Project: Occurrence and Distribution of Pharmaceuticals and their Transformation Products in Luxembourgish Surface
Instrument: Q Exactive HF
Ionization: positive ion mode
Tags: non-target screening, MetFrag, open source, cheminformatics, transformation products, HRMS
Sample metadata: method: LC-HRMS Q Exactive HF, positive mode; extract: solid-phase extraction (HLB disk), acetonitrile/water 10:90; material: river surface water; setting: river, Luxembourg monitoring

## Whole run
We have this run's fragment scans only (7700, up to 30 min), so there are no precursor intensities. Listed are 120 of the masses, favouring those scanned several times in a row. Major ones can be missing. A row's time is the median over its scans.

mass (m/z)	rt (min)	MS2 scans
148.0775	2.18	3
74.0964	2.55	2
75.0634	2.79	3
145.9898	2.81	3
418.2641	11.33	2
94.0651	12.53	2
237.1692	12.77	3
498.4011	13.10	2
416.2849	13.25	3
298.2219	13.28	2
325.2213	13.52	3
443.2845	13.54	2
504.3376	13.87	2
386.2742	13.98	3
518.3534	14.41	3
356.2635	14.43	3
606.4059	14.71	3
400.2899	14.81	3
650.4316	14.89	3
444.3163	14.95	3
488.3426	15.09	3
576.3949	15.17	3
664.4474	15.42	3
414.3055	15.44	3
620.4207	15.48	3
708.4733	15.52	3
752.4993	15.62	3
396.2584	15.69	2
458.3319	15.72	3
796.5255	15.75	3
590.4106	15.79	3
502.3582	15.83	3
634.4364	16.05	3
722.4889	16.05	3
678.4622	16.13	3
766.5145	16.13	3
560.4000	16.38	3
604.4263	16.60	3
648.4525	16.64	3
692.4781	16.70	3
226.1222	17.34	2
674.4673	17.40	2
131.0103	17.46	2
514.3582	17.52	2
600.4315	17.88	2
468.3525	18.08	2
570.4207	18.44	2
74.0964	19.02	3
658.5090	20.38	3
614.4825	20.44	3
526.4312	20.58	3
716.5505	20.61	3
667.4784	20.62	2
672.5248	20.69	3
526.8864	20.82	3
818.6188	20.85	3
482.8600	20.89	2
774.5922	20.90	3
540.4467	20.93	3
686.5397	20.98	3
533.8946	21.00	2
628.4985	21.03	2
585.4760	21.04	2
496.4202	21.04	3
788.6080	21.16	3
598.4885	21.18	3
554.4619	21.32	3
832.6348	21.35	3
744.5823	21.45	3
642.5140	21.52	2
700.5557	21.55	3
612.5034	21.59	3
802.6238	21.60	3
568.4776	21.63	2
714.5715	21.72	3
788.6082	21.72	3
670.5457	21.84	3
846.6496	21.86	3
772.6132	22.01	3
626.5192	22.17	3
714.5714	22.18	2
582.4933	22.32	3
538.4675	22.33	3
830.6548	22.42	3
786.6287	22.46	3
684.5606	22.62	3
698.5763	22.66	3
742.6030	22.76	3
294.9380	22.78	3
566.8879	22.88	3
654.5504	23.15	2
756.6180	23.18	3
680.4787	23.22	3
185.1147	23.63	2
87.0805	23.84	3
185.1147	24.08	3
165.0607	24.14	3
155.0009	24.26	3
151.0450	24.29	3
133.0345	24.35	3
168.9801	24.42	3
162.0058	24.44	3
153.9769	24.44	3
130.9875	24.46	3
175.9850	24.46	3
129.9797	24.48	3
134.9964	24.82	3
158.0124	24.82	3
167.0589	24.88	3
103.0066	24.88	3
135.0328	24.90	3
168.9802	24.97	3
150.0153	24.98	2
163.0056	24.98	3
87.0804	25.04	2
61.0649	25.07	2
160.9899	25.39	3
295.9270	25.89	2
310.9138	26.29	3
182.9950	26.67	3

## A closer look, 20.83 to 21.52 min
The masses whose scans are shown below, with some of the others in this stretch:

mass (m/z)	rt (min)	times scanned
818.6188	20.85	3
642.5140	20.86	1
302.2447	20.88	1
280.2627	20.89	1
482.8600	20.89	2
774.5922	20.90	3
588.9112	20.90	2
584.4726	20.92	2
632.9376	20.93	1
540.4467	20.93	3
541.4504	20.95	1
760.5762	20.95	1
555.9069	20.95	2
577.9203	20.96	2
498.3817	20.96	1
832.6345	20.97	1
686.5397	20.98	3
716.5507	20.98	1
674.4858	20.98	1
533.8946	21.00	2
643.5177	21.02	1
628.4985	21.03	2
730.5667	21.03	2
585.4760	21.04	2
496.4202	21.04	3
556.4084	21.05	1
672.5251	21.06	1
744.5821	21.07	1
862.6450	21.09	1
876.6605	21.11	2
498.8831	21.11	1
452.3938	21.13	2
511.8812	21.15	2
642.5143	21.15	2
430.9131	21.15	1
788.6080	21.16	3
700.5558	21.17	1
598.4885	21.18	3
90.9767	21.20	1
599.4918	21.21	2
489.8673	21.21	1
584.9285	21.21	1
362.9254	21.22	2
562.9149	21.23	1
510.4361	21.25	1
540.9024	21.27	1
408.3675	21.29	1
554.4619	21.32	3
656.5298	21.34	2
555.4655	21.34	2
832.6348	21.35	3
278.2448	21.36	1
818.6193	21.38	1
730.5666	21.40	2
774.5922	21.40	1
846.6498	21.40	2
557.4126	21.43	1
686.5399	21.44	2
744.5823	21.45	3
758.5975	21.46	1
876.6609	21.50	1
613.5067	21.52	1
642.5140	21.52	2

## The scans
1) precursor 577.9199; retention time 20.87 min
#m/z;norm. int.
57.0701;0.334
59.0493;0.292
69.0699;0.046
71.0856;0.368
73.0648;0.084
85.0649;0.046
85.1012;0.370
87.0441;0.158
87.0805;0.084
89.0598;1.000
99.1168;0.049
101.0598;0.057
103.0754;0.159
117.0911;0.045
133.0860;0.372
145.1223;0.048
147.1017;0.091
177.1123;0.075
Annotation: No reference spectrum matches. No formula scored well. Small ions: 147.1017 C7H15O3+, 133.0860 C6H13O3+, 103.0754 C5H11O2+, 101.0598 C5H9O2+, 89.0598 C4H9O2+, 87.0805 C5H11O+, 87.0441 C4H7O2+, 85.1012 C6H13+, 73.0648 C4H9O+, 71.0856 C5H11+, 59.0493 C3H7O+, 57.0701 C4H9+. Commonly read as 133.0860 (polyethylene glycol unit), 89.0598 (polyethylene glycol unit), though other structures fit.

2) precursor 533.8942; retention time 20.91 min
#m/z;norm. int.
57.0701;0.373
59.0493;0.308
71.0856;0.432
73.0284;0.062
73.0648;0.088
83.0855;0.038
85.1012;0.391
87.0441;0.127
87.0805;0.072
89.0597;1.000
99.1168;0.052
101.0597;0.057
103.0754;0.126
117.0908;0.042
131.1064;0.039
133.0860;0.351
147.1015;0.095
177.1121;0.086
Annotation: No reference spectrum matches. No formula scored well. Small ions: 101.0597 C5H9O2+, 99.1168 C7H15+, 89.0597 C4H9O2+, 87.0805 C5H11O+, 87.0441 C4H7O2+, 85.1012 C6H13+, 73.0648 C4H9O+, 73.0284 C3H5O2+, 71.0856 C5H11+, 59.0493 C3H7O+, 57.0701 C4H9+. Commonly read as 89.0597 (polyethylene glycol unit), though other structures fit.

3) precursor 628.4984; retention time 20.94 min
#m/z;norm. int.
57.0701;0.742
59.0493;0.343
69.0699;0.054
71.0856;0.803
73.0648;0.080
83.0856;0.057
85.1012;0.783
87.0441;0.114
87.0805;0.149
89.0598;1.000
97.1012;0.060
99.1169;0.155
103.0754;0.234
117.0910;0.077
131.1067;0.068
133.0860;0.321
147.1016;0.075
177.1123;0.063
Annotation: Ion C32H70NO10+, likely [M+NH4]+ of C32H66O10; structure open. Class: Organooxygen compounds.
Annotated peaks:
- m/z 57.0701 C4H9+
- m/z 59.0493 C3H7O+
- m/z 69.0699 C5H9+
- m/z 71.0856 C5H11+
- m/z 73.0648 C4H9O+
- m/z 83.0856 C6H11+
- m/z 85.1012 C6H13+
- m/z 87.0441 C4H7O2+
- m/z 87.0805 C5H11O+
- m/z 89.0598 C4H9O2+
- m/z 97.1012 C7H13+
- m/z 99.1169 C7H15+
- m/z 103.0754 C5H11O2+
- m/z 117.0910 C6H13O2+
- m/z 131.1067 C7H15O2+
- m/z 133.0860 C6H13O3+
- m/z 147.1016 C7H15O3+
- m/z 177.1123 C8H17O4+
Candidates for C32H66O10 [M+NH4]+, with the chance of each:
- CCCCCCCCCCOCC(C)OCC(C)OCC(C)OCC(C)OCCOCCOCCOCCOCCO (in silico) 17%
- not listed 83%

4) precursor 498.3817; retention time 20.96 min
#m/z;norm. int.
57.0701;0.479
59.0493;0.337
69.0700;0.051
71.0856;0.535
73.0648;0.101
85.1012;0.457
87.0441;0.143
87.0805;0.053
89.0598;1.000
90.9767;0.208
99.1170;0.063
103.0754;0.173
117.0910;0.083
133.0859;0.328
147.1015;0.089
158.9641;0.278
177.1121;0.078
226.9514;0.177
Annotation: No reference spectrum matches. Candidate ion formulas, none certain: C28H52NO6+, score 0.15. Small ions: 103.0754 C5H11O2+, 99.1170 C7H15+, 89.0598 C4H9O2+, 87.0805 C5H11O+, 87.0441 C4H7O2+, 85.1012 C6H13+, 73.0648 C4H9O+, 71.0856 C5H11+, 69.0700 C5H9+, 59.0493 C3H7O+, 57.0701 C4H9+. Commonly read as 89.0598 (polyethylene glycol unit), though other structures fit.

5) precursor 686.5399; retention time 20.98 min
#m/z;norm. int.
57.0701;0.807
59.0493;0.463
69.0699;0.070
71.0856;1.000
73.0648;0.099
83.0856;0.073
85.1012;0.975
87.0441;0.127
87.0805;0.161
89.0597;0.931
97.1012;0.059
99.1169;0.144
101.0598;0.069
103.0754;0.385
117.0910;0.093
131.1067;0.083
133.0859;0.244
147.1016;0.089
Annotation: Ion C35H76NO11+, likely [M+NH4]+ of C35H72O11; structure open. Class: Organooxygen compounds.
Annotated peaks:
- m/z 57.0701 C4H9+
- m/z 59.0493 C3H7O+
- m/z 69.0699 C5H9+
- m/z 71.0856 C5H11+
- m/z 73.0648 C4H9O+
- m/z 83.0856 C6H11+
- m/z 85.1012 C6H13+
- m/z 87.0441 C4H7O2+
- m/z 87.0805 C5H11O+
- m/z 89.0597 C4H9O2+
- m/z 97.1012 C7H13+
- m/z 99.1169 C7H15+
- m/z 101.0598 C5H9O2+
- m/z 103.0754 C5H11O2+
- m/z 117.0910 C6H13O2+
- m/z 131.1067 C7H15O2+
- m/z 133.0859 C6H13O3+
- m/z 147.1016 C7H15O3+
Candidates for C35H72O11 [M+NH4]+, with the chance of each:
- CCCCCCCCCCOCC(C)OCC(C)OCC(C)OCC(C)OCC(C)OCCOCCOCCOCCOCCO (in silico) 20%
- not listed 80%

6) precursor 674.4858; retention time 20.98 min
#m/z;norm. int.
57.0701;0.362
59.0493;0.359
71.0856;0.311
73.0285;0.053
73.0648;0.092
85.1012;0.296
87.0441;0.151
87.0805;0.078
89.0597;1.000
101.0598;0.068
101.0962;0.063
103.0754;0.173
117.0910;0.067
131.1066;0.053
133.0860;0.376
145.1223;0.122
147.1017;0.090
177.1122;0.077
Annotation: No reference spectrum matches. Candidate ion formulas, none certain: C36H68NO10+, score 0.33. Small ions: 147.1017 C7H15O3+, 103.0754 C5H11O2+, 101.0962 C6H13O+, 101.0598 C5H9O2+, 89.0597 C4H9O2+, 87.0805 C5H11O+, 87.0441 C4H7O2+, 85.1012 C6H13+, 73.0285 C3H5O2+, 71.0856 C5H11+, 59.0493 C3H7O+, 57.0701 C4H9+. Commonly read as 89.0597 (polyethylene glycol unit), though other structures fit.

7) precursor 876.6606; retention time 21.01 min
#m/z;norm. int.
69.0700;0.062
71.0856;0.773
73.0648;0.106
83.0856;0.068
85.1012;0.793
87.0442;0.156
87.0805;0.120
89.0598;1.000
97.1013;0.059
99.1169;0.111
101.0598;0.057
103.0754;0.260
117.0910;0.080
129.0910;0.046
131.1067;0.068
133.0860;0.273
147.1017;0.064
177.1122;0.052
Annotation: [M+NH4]+ of C44H90O15; a weak lead is CCCCCCCCCCCCCCCCOCCOCCOCCOCCOCCOCCOCCOCCOCCOCCOCCOCCOCCOCCO or something close to it.
Annotated peaks:
- m/z 69.0700 C5H9+
- m/z 71.0856 C5H11+
- m/z 73.0648 C4H9O+
- m/z 83.0856 C6H11+
- m/z 85.1012 C6H13+
- m/z 87.0442 C4H7O2+
- m/z 87.0805 C5H11O+
- m/z 89.0598 C4H9O2+
- m/z 97.1013 C7H13+
- m/z 99.1169 C7H15+
- m/z 101.0598 C5H9O2+
- m/z 103.0754 C5H11O2+
- m/z 117.0910 C6H13O2+
- m/z 129.0910 C7H13O2+
- m/z 131.1067 C7H15O2+
- m/z 133.0860 C6H13O3+
- m/z 147.1017 C7H15O3+
- m/z 177.1122 C8H17O4+

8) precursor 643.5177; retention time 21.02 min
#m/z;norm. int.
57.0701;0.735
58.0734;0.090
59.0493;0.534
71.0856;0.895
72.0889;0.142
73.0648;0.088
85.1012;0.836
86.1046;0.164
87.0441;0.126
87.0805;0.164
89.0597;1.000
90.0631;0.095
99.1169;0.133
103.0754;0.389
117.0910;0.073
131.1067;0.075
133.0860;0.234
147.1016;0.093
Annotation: Tentative composition C36H72N2O5P+. The call may need more than this one scan.
Annotated peaks:
- m/z 57.0701 C4H9+
- m/z 59.0493 C3H7O+
- m/z 71.0856 C5H11+
- m/z 73.0648 C4H9O+
- m/z 85.1012 C6H13+
- m/z 87.0441 C4H7O2+
- m/z 87.0805 C5H11O+
- m/z 99.1169 C7H15+
- m/z 103.0754 C5H11O2+
- m/z 117.0910 C6H13O2+
- m/z 131.1067 C7H15O2+
Candidates for C36H71N2O5P [M+H]+, with the chance of each:
- CCCCCCCCCC=CCCC=CC(O)C(COP(=O)(O)CCN)NC(=O)CCCCCCCCCCCCCCC 14%
- not listed 86%

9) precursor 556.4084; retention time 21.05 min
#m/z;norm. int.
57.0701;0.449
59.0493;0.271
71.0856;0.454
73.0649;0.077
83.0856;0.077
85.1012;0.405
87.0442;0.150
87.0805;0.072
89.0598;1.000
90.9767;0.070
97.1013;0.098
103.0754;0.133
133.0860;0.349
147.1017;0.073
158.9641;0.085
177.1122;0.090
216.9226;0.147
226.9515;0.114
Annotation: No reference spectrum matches. No formula scored well. Small ions: 147.1017 C7H15O3+, 133.0860 C6H13O3+, 103.0754 C5H11O2+, 97.1013 C7H13+, 89.0598 C4H9O2+, 87.0805 C5H11O+, 87.0442 C4H7O2+, 85.1012 C6H13+, 83.0856 C6H11+, 73.0649 C4H9O+, 71.0856 C5H11+, 59.0493 C3H7O+, 57.0701 C4H9+. Commonly read as 133.0860 (polyethylene glycol unit), 89.0598 (polyethylene glycol unit), though other structures fit.

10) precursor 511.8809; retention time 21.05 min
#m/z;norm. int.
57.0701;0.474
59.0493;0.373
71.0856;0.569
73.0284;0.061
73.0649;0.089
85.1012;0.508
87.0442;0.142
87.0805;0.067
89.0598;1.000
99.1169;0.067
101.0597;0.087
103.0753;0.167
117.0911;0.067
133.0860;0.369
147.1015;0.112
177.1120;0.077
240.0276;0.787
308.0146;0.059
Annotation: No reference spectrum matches. No formula scored well. Small ions: 117.0911 C6H13O2+, 99.1169 C7H15+, 89.0598 C4H9O2+, 87.0805 C5H11O+, 87.0442 C4H7O2+, 85.1012 C6H13+, 73.0649 C4H9O+, 73.0284 C3H5O2+, 71.0856 C5H11+, 59.0493 C3H7O+, 57.0701 C4H9+. Commonly read as 89.0598 (polyethylene glycol unit), though other structures fit.

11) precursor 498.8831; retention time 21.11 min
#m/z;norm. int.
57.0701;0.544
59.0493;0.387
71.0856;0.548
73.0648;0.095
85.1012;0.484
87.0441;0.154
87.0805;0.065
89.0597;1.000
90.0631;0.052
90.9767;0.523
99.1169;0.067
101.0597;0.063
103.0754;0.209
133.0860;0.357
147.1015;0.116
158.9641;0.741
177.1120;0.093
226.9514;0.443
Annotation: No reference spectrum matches. No formula scored well. Small ions: 103.0754 C5H11O2+, 101.0597 C5H9O2+, 99.1169 C7H15+, 89.0597 C4H9O2+, 87.0805 C5H11O+, 87.0441 C4H7O2+, 85.1012 C6H13+, 73.0648 C4H9O+, 71.0856 C5H11+, 59.0493 C3H7O+, 57.0701 C4H9+. Commonly read as 89.0597 (polyethylene glycol unit), though other structures fit.

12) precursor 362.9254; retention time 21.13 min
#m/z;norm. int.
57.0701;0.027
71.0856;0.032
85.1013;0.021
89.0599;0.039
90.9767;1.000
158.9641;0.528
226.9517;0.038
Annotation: Likely salt cluster ion.

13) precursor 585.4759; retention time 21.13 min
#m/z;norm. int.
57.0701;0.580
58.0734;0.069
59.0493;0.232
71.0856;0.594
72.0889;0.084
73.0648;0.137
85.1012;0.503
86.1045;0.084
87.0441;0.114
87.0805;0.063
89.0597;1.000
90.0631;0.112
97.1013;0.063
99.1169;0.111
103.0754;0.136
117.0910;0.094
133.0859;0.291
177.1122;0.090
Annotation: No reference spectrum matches. No formula scored well. Small ions: 117.0910 C6H13O2+, 99.1169 C7H15+, 97.1013 C7H13+, 89.0597 C4H9O2+, 87.0805 C5H11O+, 87.0441 C4H7O2+, 85.1012 C6H13+, 73.0648 C4H9O+, 71.0856 C5H11+, 59.0493 C3H7O+, 57.0701 C4H9+. Commonly read as 89.0597 (polyethylene glycol unit), though other structures fit.

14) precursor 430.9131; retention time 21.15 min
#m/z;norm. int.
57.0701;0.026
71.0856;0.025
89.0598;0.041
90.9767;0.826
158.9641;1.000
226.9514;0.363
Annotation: Likely salt cluster ion.

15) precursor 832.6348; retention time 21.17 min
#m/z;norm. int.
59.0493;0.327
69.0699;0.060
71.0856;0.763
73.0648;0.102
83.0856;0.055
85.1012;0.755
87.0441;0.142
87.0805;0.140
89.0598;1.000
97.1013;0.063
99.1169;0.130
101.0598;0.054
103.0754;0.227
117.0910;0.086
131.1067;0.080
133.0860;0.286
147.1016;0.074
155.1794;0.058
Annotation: [M+NH4]+ of C42H86O14; a weak lead is CCCCCCCCCCCCCCCCOCCOCCOCCOCCOCCOCCOCCOCCOCCOCCOCCOCCOCCO or something close to it. Class: Organooxygen compounds.
Annotated peaks:
- m/z 59.0493 C3H7O+
- m/z 69.0699 C5H9+
- m/z 71.0856 C5H11+
- m/z 73.0648 C4H9O+
- m/z 83.0856 C6H11+
- m/z 85.1012 C6H13+
- m/z 87.0441 C4H7O2+
- m/z 87.0805 C5H11O+
- m/z 89.0598 C4H9O2+
- m/z 97.1013 C7H13+
- m/z 99.1169 C7H15+
- m/z 101.0598 C5H9O2+
- m/z 103.0754 C5H11O2+
- m/z 117.0910 C6H13O2+
- m/z 131.1067 C7H15O2+
- m/z 133.0860 C6H13O3+
- m/z 147.1016 C7H15O3+
- m/z 155.1794 C11H23+

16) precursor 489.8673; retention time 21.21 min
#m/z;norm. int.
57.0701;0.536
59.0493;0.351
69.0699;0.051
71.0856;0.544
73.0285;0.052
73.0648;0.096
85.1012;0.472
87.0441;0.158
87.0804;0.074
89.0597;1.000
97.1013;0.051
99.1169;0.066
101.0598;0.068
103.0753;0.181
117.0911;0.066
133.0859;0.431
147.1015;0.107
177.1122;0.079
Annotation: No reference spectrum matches. No formula scored well. Small ions: 117.0911 C6H13O2+, 101.0598 C5H9O2+, 99.1169 C7H15+, 97.1013 C7H13+, 89.0597 C4H9O2+, 87.0441 C4H7O2+, 85.1012 C6H13+, 73.0648 C4H9O+, 73.0285 C3H5O2+, 71.0856 C5H11+, 69.0699 C5H9+, 59.0493 C3H7O+, 57.0701 C4H9+. Commonly read as 89.0597 (polyethylene glycol unit), though other structures fit.

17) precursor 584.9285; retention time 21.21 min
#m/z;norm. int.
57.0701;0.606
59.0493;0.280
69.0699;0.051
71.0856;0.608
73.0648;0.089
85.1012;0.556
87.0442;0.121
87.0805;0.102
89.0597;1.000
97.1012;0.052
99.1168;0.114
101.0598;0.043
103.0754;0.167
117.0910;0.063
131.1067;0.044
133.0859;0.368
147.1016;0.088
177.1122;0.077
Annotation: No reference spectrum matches. No formula scored well. Small ions: 103.0754 C5H11O2+, 99.1168 C7H15+, 97.1012 C7H13+, 89.0597 C4H9O2+, 87.0805 C5H11O+, 87.0442 C4H7O2+, 85.1012 C6H13+, 73.0648 C4H9O+, 71.0856 C5H11+, 69.0699 C5H9+, 59.0493 C3H7O+, 57.0701 C4H9+. Commonly read as 89.0597 (polyethylene glycol unit), though other structures fit.

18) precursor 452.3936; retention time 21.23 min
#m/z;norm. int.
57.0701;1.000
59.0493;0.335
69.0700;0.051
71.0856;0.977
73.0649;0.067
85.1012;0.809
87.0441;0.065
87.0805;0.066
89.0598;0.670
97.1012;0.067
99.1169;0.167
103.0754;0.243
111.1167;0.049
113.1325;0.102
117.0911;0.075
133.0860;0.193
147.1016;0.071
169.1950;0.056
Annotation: [M+NH4]+ of C24H50O6; a weak lead is CCCCCCCCCCCCCCOCCOCCOCCOCCOCCO or something close to it. Class: Organooxygen compounds.
Annotated peaks:
- m/z 57.0701 C4H9+
- m/z 59.0493 C3H7O+
- m/z 69.0700 C5H9+
- m/z 71.0856 C5H11+
- m/z 73.0649 C4H9O+
- m/z 85.1012 C6H13+
- m/z 87.0441 C4H7O2+
- m/z 87.0805 C5H11O+
- m/z 97.1012 C7H13+
- m/z 99.1169 C7H15+
- m/z 103.0754 C5H11O2+
- m/z 111.1167 C8H15+
- m/z 113.1325 C8H17+
- m/z 117.0911 C6H13O2+
- m/z 147.1016 C7H15O3+
- m/z 169.1950 C12H25+
Candidates for C24H50O6 [M+NH4]+, with the chance of each:
- CCCCCCCCCCCCCCOCCOCCOCCOCCOCCO 35%
- not listed 65%

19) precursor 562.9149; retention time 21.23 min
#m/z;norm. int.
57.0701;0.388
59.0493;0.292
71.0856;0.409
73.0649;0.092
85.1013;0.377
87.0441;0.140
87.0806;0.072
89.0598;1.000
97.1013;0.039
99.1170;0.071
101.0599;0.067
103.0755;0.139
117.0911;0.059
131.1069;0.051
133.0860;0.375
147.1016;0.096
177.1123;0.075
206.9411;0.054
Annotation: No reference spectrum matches. No formula scored well. Small ions: 133.0860 C6H13O3+, 131.1069 C7H15O2+, 117.0911 C6H13O2+, 103.0755 C5H11O2+, 101.0599 C5H9O2+, 99.1170 C7H15+, 89.0598 C4H9O2+, 87.0806 C5H11O+, 87.0441 C4H7O2+, 85.1013 C6H13+, 73.0649 C4H9O+, 71.0856 C5H11+, 59.0493 C3H7O+, 57.0701 C4H9+. Commonly read as 133.0860 (polyethylene glycol unit), 89.0598 (polyethylene glycol unit), though other structures fit.

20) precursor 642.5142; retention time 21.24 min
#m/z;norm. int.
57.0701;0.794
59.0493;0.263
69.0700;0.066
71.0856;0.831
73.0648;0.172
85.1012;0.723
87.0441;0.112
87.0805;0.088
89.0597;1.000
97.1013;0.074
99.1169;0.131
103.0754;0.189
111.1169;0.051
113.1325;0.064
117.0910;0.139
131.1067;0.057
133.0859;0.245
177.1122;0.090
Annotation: Ion C33H72NO10+, likely [M+NH4]+ of C33H68O10; structure open. Class: Organooxygen compounds.
Annotated peaks:
- m/z 57.0701 C4H9+
- m/z 59.0493 C3H7O+
- m/z 69.0700 C5H9+
- m/z 71.0856 C5H11+
- m/z 73.0648 C4H9O+
- m/z 85.1012 C6H13+
- m/z 87.0441 C4H7O2+
- m/z 87.0805 C5H11O+
- m/z 89.0597 C4H9O2+
- m/z 97.1013 C7H13+
- m/z 99.1169 C7H15+
- m/z 103.0754 C5H11O2+
- m/z 111.1169 C8H15+
- m/z 113.1325 C8H17+
- m/z 117.0910 C6H13O2+
- m/z 131.1067 C7H15O2+
- m/z 133.0859 C6H13O3+
- m/z 177.1122 C8H17O4+
Candidates for C33H68O10 [M+NH4]+, with the chance of each:
- CCCCCCCCCCCCOCC(C)OCC(C)OCC(C)OCCOCCOCCOCCOCCOCCO 15%
- CCCCCCCCCCCCCOCC(C)OCC(C)OCCOCCOCCOCCOCCOCCOCCO 6%
- not listed 79%

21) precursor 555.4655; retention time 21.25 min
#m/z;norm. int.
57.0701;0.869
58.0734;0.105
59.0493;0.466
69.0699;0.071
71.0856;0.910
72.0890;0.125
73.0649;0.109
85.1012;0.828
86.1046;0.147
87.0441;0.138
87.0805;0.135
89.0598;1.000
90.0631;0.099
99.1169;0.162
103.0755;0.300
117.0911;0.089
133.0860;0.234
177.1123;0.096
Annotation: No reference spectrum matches. No formula scored well. Small ions: 133.0860 C6H13O3+, 117.0911 C6H13O2+, 103.0755 C5H11O2+, 99.1169 C7H15+, 89.0598 C4H9O2+, 87.0805 C5H11O+, 87.0441 C4H7O2+, 85.1012 C6H13+, 73.0649 C4H9O+, 71.0856 C5H11+, 69.0699 C5H9+, 59.0493 C3H7O+, 57.0701 C4H9+. Commonly read as 133.0860 (polyethylene glycol unit), 89.0598 (polyethylene glycol unit), though other structures fit.

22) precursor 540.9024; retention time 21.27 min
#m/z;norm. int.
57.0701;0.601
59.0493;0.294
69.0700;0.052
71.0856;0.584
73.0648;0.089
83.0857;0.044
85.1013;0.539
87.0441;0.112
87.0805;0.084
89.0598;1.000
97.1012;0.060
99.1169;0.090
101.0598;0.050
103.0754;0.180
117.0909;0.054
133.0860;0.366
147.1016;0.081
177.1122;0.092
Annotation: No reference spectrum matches. No formula scored well. Small ions: 133.0860 C6H13O3+, 103.0754 C5H11O2+, 101.0598 C5H9O2+, 99.1169 C7H15+, 97.1012 C7H13+, 89.0598 C4H9O2+, 87.0805 C5H11O+, 87.0441 C4H7O2+, 85.1013 C6H13+, 73.0648 C4H9O+, 71.0856 C5H11+, 69.0700 C5H9+, 59.0493 C3H7O+, 57.0701 C4H9+. Commonly read as 133.0860 (polyethylene glycol unit), 89.0598 (polyethylene glycol unit), though other structures fit.

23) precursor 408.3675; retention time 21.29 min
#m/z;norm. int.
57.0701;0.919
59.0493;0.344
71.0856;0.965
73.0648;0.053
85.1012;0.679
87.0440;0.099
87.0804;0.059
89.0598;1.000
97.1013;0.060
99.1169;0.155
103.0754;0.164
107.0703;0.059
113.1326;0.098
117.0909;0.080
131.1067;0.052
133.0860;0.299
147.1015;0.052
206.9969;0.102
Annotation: [M+NH4]+ of C22H46O5; a weak lead is 2-[2-[2-(2-tetradecoxyethoxy)ethoxy]ethoxy]ethanol, CCCCCCCCCCCCCCOCCOCCOCCOCCO or something close to it. Class: Organooxygen compounds.
Annotated peaks:
- m/z 57.0701 C4H9+
- m/z 59.0493 C3H7O+
- m/z 71.0856 C5H11+
- m/z 73.0648 C4H9O+
- m/z 85.1012 C6H13+
- m/z 87.0440 C4H7O2+
- m/z 87.0804 C5H11O+
- m/z 97.1013 C7H13+
- m/z 99.1169 C7H15+
- m/z 103.0754 C5H11O2+
- m/z 107.0703 C4H11O3+
- m/z 113.1326 C8H17+
- m/z 117.0909 C6H13O2+
- m/z 131.1067 C7H15O2+
- m/z 147.1015 C7H15O3+
Candidates for C22H46O5 [M+NH4]+, with the chance of each:
- 2-[2-[2-(2-tetradecoxyethoxy)ethoxy]ethoxy]ethanol, CCCCCCCCCCCCCCOCCOCCOCCOCCO 38%
- 1-[2-[2-[2-(2-methoxyethoxy)ethoxy]ethoxy]ethoxy]tridecane, CCCCCCCCCCCCCOCCOCCOCCOCCOC 4%
- not listed 58%

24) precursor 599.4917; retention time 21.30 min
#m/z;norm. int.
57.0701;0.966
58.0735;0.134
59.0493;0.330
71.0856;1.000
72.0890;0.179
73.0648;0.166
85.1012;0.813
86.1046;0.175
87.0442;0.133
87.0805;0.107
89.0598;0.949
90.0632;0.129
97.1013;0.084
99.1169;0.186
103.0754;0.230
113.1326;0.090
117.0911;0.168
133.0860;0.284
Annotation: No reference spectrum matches. No formula scored well. Small ions: 133.0860 C6H13O3+, 117.0911 C6H13O2+, 113.1326 C8H17+, 103.0754 C5H11O2+, 99.1169 C7H15+, 97.1013 C7H13+, 89.0598 C4H9O2+, 87.0805 C5H11O+, 87.0442 C4H7O2+, 85.1012 C6H13+, 73.0648 C4H9O+, 71.0856 C5H11+, 59.0493 C3H7O+, 57.0701 C4H9+. Commonly read as 133.0860 (polyethylene glycol unit), 89.0598 (polyethylene glycol unit), though other structures fit.

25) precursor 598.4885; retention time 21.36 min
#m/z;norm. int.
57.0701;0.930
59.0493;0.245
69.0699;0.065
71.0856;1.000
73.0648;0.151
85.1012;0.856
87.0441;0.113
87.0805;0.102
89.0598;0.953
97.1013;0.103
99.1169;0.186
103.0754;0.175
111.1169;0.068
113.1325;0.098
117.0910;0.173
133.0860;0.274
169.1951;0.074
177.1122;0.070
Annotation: [M+NH4]+ of C31H64O9; a weak lead is CCCCCCCCCCCCCCCOCCOCCOCCOCCOCCOCCOCCOCCO or something close to it. Class: Organooxygen compounds.
Annotated peaks:
- m/z 57.0701 C4H9+
- m/z 59.0493 C3H7O+
- m/z 69.0699 C5H9+
- m/z 71.0856 C5H11+
- m/z 73.0648 C4H9O+
- m/z 85.1012 C6H13+
- m/z 87.0441 C4H7O2+
- m/z 87.0805 C5H11O+
- m/z 97.1013 C7H13+
- m/z 99.1169 C7H15+
- m/z 103.0754 C5H11O2+
- m/z 111.1169 C8H15+
- m/z 113.1325 C8H17+
- m/z 117.0910 C6H13O2+
- m/z 169.1951 C12H25+

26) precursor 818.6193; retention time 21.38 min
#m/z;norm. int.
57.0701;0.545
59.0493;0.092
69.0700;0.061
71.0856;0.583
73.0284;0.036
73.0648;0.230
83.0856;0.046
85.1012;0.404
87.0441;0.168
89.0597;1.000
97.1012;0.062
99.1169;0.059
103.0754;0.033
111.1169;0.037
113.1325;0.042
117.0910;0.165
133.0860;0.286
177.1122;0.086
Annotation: [M+NH4]+ of C41H84O14; a weak lead is CCCCCCCCCCCCCCCOCCOCCOCCOCCOCCOCCOCCOCCOCCOCCOCCOCCOCCO or something close to it. Class: Organooxygen compounds.
Annotated peaks:
- m/z 57.0701 C4H9+
- m/z 59.0493 C3H7O+
- m/z 69.0700 C5H9+
- m/z 71.0856 C5H11+
- m/z 73.0648 C4H9O+
- m/z 83.0856 C6H11+
- m/z 85.1012 C6H13+
- m/z 87.0441 C4H7O2+
- m/z 89.0597 C4H9O2+
- m/z 97.1012 C7H13+
- m/z 99.1169 C7H15+
- m/z 113.1325 C8H17+
- m/z 117.0910 C6H13O2+
- m/z 133.0860 C6H13O3+
- m/z 177.1122 C8H17O4+

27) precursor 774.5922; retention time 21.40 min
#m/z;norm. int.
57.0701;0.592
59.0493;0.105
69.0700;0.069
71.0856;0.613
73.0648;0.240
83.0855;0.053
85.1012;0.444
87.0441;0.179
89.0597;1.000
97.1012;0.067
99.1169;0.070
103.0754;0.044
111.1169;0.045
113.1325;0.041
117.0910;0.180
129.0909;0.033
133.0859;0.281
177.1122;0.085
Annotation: Ion C39H84NO13+, likely [M+NH4]+ of C39H80O13; structure open.
Annotated peaks:
- m/z 57.0701 C4H9+
- m/z 59.0493 C3H7O+
- m/z 69.0700 C5H9+
- m/z 71.0856 C5H11+
- m/z 73.0648 C4H9O+
- m/z 83.0855 C6H11+
- m/z 85.1012 C6H13+
- m/z 87.0441 C4H7O2+
- m/z 89.0597 C4H9O2+
- m/z 97.1012 C7H13+
- m/z 99.1169 C7H15+
- m/z 103.0754 C5H11O2+
- m/z 111.1169 C8H15+
- m/z 113.1325 C8H17+
- m/z 117.0910 C6H13O2+
- m/z 133.0859 C6H13O3+
- m/z 177.1122 C8H17O4+
Candidates for C39H80O13 [M+NH4]+, with the chance of each:
- CCCCCCCCCCCCCCCOCCOCCOCCOCCOCCOCCOCCOCCOCCOCCOCCOCCO 8%
- CCCCCCCCCCCCCOCC(C)OCC(C)OCCOCCOCCOCCOCCOCCOCCOCCOCCOCCO (in silico) 3%
- CCCCCCCCCCCCOCC(C)OCC(C)OCC(C)OCCOCCOCCOCCOCCOCCOCCOCCOCCO (in silico) 3%
- not listed 86%

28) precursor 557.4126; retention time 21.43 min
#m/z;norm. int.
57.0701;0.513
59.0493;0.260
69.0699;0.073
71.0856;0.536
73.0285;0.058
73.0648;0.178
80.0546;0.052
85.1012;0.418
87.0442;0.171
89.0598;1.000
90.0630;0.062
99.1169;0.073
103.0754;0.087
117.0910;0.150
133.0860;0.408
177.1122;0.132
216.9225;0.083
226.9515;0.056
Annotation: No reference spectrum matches. No formula scored well. Small ions: 133.0860 C6H13O3+, 117.0910 C6H13O2+, 103.0754 C5H11O2+, 99.1169 C7H15+, 89.0598 C4H9O2+, 87.0442 C4H7O2+, 85.1012 C6H13+, 73.0648 C4H9O+, 73.0285 C3H5O2+, 71.0856 C5H11+, 69.0699 C5H9+, 59.0493 C3H7O+, 57.0701 C4H9+. Commonly read as 133.0860 (polyethylene glycol unit), 89.0598 (polyethylene glycol unit), though other structures fit.

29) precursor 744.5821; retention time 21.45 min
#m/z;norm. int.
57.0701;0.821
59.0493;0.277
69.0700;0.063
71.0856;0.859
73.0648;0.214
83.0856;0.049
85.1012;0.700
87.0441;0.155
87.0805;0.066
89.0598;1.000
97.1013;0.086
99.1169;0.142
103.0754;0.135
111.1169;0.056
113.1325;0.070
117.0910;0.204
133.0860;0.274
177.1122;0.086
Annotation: Ion C38H82NO12+, likely [M+NH4]+ of C38H78O12; structure open. Class: Organooxygen compounds.
Annotated peaks:
- m/z 57.0701 C4H9+
- m/z 59.0493 C3H7O+
- m/z 69.0700 C5H9+
- m/z 71.0856 C5H11+
- m/z 73.0648 C4H9O+
- m/z 83.0856 C6H11+
- m/z 85.1012 C6H13+
- m/z 87.0441 C4H7O2+
- m/z 87.0805 C5H11O+
- m/z 89.0598 C4H9O2+
- m/z 97.1013 C7H13+
- m/z 99.1169 C7H15+
- m/z 103.0754 C5H11O2+
- m/z 111.1169 C8H15+
- m/z 113.1325 C8H17+
- m/z 117.0910 C6H13O2+
- m/z 133.0860 C6H13O3+
- m/z 177.1122 C8H17O4+
Candidates for C38H78O12 [M+NH4]+, with the chance of each:
- CCCCCCCCCCCCOCC(C)OCC(C)OCC(C)OCC(C)OCCOCCOCCOCCOCCOCCOCCO (in silico) 15%
- not listed 85%

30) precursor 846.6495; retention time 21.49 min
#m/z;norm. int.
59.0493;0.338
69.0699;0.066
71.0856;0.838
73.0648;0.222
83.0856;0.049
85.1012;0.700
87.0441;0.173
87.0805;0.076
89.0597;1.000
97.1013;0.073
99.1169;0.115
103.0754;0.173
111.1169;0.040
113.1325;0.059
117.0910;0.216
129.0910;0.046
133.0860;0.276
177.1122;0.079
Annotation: Ion C43H92NO14+, likely [M+NH4]+ of C43H88O14; structure open. Class: Organooxygen compounds.
Annotated peaks:
- m/z 59.0493 C3H7O+
- m/z 69.0699 C5H9+
- m/z 71.0856 C5H11+
- m/z 73.0648 C4H9O+
- m/z 83.0856 C6H11+
- m/z 85.1012 C6H13+
- m/z 87.0441 C4H7O2+
- m/z 87.0805 C5H11O+
- m/z 89.0597 C4H9O2+
- m/z 97.1013 C7H13+
- m/z 99.1169 C7H15+
- m/z 103.0754 C5H11O2+
- m/z 111.1169 C8H15+
- m/z 113.1325 C8H17+
- m/z 117.0910 C6H13O2+
- m/z 129.0910 C7H13O2+
- m/z 133.0860 C6H13O3+
- m/z 177.1122 C8H17O4+

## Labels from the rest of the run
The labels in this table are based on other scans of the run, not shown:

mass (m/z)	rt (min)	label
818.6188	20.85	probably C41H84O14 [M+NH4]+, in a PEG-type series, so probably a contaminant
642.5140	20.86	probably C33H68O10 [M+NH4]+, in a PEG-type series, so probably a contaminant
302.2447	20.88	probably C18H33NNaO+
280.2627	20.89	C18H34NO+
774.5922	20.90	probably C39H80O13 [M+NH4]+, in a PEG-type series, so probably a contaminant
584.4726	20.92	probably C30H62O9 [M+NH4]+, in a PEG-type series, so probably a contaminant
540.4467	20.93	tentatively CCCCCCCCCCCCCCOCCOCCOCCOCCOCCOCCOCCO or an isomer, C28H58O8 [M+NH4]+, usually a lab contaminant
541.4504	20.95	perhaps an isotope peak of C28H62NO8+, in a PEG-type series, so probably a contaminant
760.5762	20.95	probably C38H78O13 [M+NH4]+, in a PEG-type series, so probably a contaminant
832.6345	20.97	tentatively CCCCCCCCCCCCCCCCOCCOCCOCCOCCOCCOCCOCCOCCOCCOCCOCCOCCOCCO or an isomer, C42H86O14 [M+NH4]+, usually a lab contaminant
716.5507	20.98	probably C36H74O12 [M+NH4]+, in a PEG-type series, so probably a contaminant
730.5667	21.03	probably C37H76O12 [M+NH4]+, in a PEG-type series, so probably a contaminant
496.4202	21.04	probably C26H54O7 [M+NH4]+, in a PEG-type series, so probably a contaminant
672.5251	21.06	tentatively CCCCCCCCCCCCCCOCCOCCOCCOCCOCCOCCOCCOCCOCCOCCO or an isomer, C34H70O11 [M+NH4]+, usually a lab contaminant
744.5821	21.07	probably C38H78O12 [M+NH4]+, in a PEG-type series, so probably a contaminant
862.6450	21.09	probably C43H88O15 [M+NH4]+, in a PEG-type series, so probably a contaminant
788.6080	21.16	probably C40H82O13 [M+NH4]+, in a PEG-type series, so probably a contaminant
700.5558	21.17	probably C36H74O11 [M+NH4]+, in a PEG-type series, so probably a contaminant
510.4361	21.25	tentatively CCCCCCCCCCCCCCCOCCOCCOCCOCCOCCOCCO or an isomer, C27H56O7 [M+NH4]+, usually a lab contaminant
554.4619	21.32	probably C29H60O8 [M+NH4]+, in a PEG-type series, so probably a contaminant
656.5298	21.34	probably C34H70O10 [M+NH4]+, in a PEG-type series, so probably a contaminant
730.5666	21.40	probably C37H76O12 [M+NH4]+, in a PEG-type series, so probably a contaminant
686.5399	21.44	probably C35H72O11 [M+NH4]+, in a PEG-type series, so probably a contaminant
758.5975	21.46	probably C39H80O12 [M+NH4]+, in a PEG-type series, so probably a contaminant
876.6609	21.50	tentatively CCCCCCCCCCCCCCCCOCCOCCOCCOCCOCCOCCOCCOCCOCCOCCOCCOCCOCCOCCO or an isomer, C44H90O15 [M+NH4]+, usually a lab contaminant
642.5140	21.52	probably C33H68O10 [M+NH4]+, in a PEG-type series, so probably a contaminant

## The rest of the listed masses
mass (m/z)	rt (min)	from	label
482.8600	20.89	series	probably an ethoxylated polymer, one of a series with steps of C2H4O
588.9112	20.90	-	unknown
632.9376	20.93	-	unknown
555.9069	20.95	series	probably an ethoxylated polymer, one of a series with steps of C2H4O
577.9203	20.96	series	probably an ethoxylated polymer, one of a series with steps of C2H4O
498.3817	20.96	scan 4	unknown
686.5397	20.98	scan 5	probably C35H72O11 [M+NH4]+, in a PEG-type series, so probably a contaminant
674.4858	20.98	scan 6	unknown
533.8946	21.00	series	probably an ethoxylated polymer, one of a series with steps of C2H4O
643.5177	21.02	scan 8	tentatively C36H72N2O5P+
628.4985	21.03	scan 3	probably C32H66O10 [M+NH4]+, in a PEG-type series, so probably a contaminant
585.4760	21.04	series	probably an ethoxylated polymer, one of a series with steps of C2H4O
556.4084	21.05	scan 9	unknown
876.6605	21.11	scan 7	tentatively CCCCCCCCCCCCCCCCOCCOCCOCCOCCOCCOCCOCCOCCOCCOCCOCCOCCOCCOCCO or an isomer, C44H90O15 [M+NH4]+, usually a lab contaminant
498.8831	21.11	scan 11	unknown
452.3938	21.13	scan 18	tentatively CCCCCCCCCCCCCCOCCOCCOCCOCCOCCO or an isomer, C24H50O6 [M+NH4]+, usually a lab contaminant
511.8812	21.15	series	probably an ethoxylated polymer, one of a series with steps of C2H4O
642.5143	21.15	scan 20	probably C33H68O10 [M+NH4]+, in a PEG-type series, so probably a contaminant
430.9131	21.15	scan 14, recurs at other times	probably a salt cluster ion (perhaps background, or a peak's tail)
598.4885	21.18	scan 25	tentatively CCCCCCCCCCCCCCCOCCOCCOCCOCCOCCOCCOCCOCCO or an isomer, C31H64O9 [M+NH4]+, usually a lab contaminant
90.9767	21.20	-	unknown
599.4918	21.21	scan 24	unknown
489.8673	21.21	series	probably an ethoxylated polymer, one of a series with steps of C2H4O
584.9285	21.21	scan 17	unknown
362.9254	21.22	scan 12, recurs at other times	probably a salt cluster ion (perhaps background, or a peak's tail)
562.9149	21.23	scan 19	unknown
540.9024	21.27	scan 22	unknown
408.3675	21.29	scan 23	tentatively 2-[2-[2-(2-tetradecoxyethoxy)ethoxy]ethoxy]ethanol or an isomer, C22H46O5 [M+NH4]+, usually a lab contaminant
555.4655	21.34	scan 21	unknown
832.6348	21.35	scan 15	tentatively CCCCCCCCCCCCCCCCOCCOCCOCCOCCOCCOCCOCCOCCOCCOCCOCCOCCOCCO or an isomer, C42H86O14 [M+NH4]+, usually a lab contaminant
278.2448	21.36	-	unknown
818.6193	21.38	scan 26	tentatively CCCCCCCCCCCCCCCOCCOCCOCCOCCOCCOCCOCCOCCOCCOCCOCCOCCOCCO or an isomer, C41H84O14 [M+NH4]+, usually a lab contaminant
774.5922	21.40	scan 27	probably C39H80O13 [M+NH4]+, in a PEG-type series, so probably a contaminant
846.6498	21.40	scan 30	probably C43H88O14 [M+NH4]+, in a PEG-type series, so probably a contaminant
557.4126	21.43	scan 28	unknown
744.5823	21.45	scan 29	probably C38H78O12 [M+NH4]+, in a PEG-type series, so probably a contaminant
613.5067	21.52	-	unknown